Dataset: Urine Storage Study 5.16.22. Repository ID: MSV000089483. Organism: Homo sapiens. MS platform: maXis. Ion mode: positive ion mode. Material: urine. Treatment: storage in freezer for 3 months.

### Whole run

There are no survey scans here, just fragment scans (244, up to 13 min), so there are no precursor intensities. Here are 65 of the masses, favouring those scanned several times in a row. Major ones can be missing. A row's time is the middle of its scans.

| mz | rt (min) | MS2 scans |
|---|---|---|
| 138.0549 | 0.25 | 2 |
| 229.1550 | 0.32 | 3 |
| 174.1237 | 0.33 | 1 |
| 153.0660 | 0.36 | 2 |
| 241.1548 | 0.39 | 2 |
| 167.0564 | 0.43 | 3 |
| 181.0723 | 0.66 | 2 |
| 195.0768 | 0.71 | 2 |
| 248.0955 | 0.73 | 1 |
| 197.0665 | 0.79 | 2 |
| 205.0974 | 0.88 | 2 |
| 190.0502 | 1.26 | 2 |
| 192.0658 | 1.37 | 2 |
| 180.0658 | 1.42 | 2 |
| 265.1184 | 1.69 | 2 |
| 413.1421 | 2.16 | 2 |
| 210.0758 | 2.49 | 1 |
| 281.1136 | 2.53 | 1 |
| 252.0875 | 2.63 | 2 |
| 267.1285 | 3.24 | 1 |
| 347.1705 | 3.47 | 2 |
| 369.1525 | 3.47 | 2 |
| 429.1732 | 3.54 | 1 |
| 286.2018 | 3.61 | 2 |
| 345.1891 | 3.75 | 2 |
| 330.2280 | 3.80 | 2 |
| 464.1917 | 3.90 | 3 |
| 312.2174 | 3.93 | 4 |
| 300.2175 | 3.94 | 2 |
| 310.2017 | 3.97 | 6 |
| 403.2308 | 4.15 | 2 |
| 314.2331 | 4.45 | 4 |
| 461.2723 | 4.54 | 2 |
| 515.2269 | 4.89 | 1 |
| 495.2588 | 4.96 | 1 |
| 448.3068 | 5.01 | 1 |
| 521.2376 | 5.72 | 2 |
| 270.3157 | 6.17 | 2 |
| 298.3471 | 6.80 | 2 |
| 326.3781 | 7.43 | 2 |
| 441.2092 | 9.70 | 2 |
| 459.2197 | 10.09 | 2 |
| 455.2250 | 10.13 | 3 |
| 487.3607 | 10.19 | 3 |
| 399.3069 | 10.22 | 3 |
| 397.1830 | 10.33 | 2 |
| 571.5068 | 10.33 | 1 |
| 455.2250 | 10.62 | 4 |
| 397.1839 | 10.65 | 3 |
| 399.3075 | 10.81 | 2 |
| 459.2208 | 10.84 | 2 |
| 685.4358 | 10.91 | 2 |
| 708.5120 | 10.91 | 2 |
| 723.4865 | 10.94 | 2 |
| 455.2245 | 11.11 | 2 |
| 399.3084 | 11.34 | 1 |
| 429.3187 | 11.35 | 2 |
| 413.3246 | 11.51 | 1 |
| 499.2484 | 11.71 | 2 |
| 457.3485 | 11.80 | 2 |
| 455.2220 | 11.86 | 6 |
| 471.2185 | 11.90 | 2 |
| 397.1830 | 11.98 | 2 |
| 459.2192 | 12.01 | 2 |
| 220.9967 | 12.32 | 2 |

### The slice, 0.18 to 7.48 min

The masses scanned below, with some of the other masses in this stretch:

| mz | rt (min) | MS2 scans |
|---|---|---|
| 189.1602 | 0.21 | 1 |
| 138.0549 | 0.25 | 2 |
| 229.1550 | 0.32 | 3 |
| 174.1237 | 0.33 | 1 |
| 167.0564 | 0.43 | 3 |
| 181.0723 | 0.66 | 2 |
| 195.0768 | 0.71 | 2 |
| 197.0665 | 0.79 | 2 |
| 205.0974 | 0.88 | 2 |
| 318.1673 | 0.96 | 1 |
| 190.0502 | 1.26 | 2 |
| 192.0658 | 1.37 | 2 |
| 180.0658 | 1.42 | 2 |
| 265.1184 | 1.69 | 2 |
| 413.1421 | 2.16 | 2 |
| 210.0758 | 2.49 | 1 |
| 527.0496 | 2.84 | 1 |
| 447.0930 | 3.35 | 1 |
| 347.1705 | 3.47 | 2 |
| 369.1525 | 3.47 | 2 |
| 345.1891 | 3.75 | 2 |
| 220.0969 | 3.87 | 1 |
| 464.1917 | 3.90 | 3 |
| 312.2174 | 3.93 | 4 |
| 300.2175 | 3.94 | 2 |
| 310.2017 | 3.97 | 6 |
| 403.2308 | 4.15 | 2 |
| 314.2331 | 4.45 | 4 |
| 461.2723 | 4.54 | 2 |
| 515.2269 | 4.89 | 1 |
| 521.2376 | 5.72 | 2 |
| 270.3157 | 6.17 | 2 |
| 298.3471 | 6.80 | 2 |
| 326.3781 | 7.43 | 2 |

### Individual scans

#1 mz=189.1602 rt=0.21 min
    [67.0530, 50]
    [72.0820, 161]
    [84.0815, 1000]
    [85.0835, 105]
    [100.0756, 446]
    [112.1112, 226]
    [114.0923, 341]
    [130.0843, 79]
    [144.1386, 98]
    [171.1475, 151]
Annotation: Composition C9H21N2O2+; not identified further. A better scan would help confirm this. (p = 0.92).
Peak formulas, by exact mass: 144.1386 C8H18NO+ loss of CH3NO; 114.0923 C6H12NO+ loss of C3H9NO; 112.1112 C7H14N+ loss of C2H7NO2; 100.0756 C5H10NO+ loss of C4H11NO; 84.0815 C5H10N+

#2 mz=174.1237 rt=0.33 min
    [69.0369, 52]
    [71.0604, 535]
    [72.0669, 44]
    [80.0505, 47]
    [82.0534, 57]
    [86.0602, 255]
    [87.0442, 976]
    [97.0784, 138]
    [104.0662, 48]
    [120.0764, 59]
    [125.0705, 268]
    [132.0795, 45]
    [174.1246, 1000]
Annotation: Likely formula C7H15N3O2 ([M+H]+, ion C7H16N3O2+). (p = 0.98).
Peak formulas, by exact mass: 174.1246 C7H16N3O2+ precursor; 125.0705 C6H9N2O+; 120.0764 C3H10N3O2+ loss of C4H6; 87.0442 C4H7O2+ loss of C3H9N3; 86.0602 C4H8NO+ loss of C3H8N2O; 80.0505 C5H6N+; 71.0604 C3H7N2+

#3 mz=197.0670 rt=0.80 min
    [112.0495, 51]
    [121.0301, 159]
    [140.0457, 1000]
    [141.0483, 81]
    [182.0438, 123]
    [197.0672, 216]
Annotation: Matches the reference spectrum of 1,7-dimethyluric acid. Formula C7H8N4O3, ion [M+H]+, structure Cn1c(=O)[nH]c2[nH]c(=O)n(C)c2c1=O. (Organoheterocyclic compounds > Imidazopyrimidines).
Peak formulas, by exact mass: 197.0672 C7H9N4O3+ precursor; 182.0438 C6H6N4O3+•; 140.0457 C5H6N3O2+ loss of C2H3NO; 112.0495 C4H6N3O+ loss of C3H3NO2

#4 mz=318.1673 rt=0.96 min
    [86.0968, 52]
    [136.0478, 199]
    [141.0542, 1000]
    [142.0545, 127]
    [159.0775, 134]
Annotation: By mass alone: 141.0542 C7H9O3+, 86.0968 C5H12N+. No confident formula. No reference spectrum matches.

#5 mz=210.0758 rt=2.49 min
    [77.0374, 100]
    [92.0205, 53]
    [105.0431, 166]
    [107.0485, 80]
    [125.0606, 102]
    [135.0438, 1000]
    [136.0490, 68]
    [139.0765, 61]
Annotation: Composition C10H12NO4+; not identified further. (p = 0.99).
Peak formulas, by exact mass: 135.0438 C8H7O2+ loss of C2H5NO2; 125.0606 C7H9O2+ loss of C3H3NO2; 107.0485 C7H7O+

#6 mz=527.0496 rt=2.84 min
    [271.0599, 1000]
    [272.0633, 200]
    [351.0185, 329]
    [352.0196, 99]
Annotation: Tentatively O=C(O)C1OC(Oc2cc(O)c3c(=O)cc(-c4ccc(OS(=O)(=O)O)cc4)oc3c2)C(O)C(O)C1O or a related isomer (C21H18O14S, [M+H]+). (p = 0.51).
Structure candidates for C21H18O14S [M+H]+, most likely first: 35% O=C(O)C1OC(Oc2cc(O)c3c(=O)cc(-c4ccc(OS(=O)(=O)O)cc4)oc3c2)C(O)C(O)C1O; 9% O=C(O)C1OC(Oc2cc(O)c3c(=O)c(-c4ccc(OS(=O)(=O)O)cc4)coc3c2)C(O)C(O)C1O; 5% O=C(O)C1OC(Oc2ccc(-c3coc4cc(OS(=O)(=O)O)cc(O)c4c3=O)cc2)C(O)C(O)C1O; 51% other
Peak formulas, by exact mass: 351.0185 C11H11O13+; 271.0599 C15H11O5+

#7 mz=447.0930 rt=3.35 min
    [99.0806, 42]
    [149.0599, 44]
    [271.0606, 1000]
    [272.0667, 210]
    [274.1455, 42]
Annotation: Composition C21H19O11+; not identified further. (p = 1.00).
Structure candidates for C21H18O11 [M+H]+, most likely first: 27% baicalin, O=C(O)C1OC(Oc2cc3oc(-c4ccccc4)cc(=O)c3c(O)c2O)C(O)C(O)C1O; 5% apigenin-7-O-glucuronide, O=C(O)C1OC(Oc2cc(O)c3c(=O)cc(-c4ccc(O)cc4)oc3c2)C(O)C(O)C1O; 68% other
Peak formulas, by exact mass: 271.0606 C15H11O5+; 149.0599 C9H9O2+; 99.0806 C6H11O+

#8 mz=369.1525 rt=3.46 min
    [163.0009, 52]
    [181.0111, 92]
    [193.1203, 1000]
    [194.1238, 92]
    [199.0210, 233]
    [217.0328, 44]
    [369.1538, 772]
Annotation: Likely formula C16H26O8 ([M+Na]+, ion C16H26NaO8+). (p = 0.95).
Peak formulas, by exact mass: 369.1538 C16H26NaO8+ precursor; 217.0328 C6H10NaO7+; 199.0210 C6H8NaO6+; 193.1203 C10H18NaO2+; 181.0111 C6H6NaO5+; 163.0009 C6H4NaO4+

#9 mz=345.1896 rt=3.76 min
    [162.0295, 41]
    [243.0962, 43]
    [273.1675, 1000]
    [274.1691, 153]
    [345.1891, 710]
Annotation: Likely formula C15H30O7 ([M+Na]+, ion C15H30NaO7+). A better scan would help confirm this. (p = 0.89).
Structure candidates for C15H30O7 [M+Na]+, most likely first: 21% CCCCOCCOCCOCCOCCOCCC(=O)O; 6% CC(O)COC(C)COC(C)COC(C)COCCC(=O)O; 5% CC(O)COC(C)COC(C)COC(C)COC(C)C(=O)O (in silico); 68% other
Peak formulas, by exact mass: 345.1891 C15H30NaO7+ precursor; 273.1675 C12H26NaO5+ loss of C3H4O2

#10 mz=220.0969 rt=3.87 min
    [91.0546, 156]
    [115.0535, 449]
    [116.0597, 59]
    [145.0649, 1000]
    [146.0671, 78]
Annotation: Composition C12H14NO3+; not identified further. (p = 1.00).
Peak formulas, by exact mass: 145.0649 C10H9O+ loss of C2H5NO2; 115.0535 C9H7+; 91.0546 C7H7+

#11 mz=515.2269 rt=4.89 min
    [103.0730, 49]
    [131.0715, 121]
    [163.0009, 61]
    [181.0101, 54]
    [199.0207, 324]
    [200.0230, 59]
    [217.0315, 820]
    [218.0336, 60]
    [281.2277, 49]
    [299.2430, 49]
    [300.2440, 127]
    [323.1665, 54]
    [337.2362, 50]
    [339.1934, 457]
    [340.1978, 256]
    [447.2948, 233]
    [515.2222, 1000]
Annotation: Likely formula C26H36O9 ([M+Na]+, ion C26H36NaO9+). (p = 0.91).
Peak formulas, by exact mass: 515.2222 C26H36NaO9+ precursor; 339.1934 C20H28NaO3+; 337.2362 C20H33O4+; 300.2440 C21H32O+•; 217.0315 C6H10NaO7+; 199.0207 C6H8NaO6+; 181.0101 C6H6NaO5+; 163.0009 C6H4NaO4+

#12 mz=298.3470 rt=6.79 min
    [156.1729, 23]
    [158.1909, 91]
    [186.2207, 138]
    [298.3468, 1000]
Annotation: Composition C20H44N+; not identified further. (p = 1.00). Likely class: Organonitrogen compounds.
Peak formulas, by exact mass: 298.3468 C20H44N+ precursor; 186.2207 C12H28N+; 158.1909 C10H24N+

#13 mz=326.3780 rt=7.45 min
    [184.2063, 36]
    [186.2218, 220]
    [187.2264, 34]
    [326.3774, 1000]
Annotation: [M]+ of C22H48N: Didecyl-dimethylammonium, CCCCCCCCCC[N+](C)(C)CCCCCCCCCC, or an isomer much like it. (p = 0.96). Likely class: Organonitrogen compounds.
Peak formulas, by exact mass: 326.3774 C22H48N+ precursor; 186.2218 C12H28N+; 184.2063 C12H26N+

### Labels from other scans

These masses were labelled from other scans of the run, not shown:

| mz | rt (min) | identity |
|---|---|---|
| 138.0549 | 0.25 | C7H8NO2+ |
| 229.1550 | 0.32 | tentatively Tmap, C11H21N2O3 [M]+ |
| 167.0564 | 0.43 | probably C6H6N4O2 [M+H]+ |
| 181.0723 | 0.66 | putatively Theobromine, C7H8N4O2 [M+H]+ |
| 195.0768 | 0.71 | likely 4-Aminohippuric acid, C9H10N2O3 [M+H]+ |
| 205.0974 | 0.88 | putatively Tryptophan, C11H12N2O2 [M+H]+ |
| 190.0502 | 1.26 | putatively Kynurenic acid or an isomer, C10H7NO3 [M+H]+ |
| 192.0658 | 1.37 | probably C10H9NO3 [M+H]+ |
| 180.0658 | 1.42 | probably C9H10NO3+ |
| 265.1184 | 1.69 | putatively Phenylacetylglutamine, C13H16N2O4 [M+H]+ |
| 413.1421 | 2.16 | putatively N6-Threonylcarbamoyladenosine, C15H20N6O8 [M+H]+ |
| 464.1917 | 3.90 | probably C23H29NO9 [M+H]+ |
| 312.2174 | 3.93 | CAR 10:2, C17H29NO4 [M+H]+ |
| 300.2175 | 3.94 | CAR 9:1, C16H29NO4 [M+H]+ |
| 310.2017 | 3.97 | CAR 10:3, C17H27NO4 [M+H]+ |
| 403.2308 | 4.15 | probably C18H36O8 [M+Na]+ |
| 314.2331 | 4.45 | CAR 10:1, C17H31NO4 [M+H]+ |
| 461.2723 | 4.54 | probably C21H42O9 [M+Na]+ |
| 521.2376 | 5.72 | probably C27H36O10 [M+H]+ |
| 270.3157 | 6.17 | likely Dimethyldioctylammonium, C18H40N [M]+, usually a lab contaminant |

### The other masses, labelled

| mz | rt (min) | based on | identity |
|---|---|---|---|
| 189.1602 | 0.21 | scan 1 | probably C9H21N2O2+ |
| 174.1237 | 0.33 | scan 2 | probably C7H15N3O2 [M+H]+ |
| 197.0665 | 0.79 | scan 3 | putatively 1,7-dimethyluric acid, C7H8N4O3 [M+H]+ |
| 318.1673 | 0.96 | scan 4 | not assigned |
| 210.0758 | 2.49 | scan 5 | C10H12NO4+ |
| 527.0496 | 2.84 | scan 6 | tentatively O=C(O)C1OC(Oc2cc(O)c3c(=O)cc(-c4ccc(OS(=O)(=O)O)cc4)oc3c2)C(O)C(O)C1O or an isomer, C21H18O14S [M+H]+ |
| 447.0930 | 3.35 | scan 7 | C21H19O11+ |
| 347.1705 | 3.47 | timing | probably [M+H]+ of the molecule that gives 369.1525 (C16H26O8) |
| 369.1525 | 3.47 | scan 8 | probably C16H26O8 [M+Na]+ |
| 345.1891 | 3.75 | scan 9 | probably C15H30O7 [M+Na]+ |
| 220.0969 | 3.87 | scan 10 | C12H14NO3+ |
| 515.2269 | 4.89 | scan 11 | probably C26H36O9 [M+Na]+ |
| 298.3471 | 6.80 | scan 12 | C20H44N+ |
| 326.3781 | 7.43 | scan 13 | Didecyl-dimethylammonium or an isomer, C22H48N [M]+, usually a lab contaminant |

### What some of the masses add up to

- At 3.47 min, 2 masses probably come from one molecule, C16H26O8: 369.1525 [M+Na]+ and 347.1705 [M+H]+.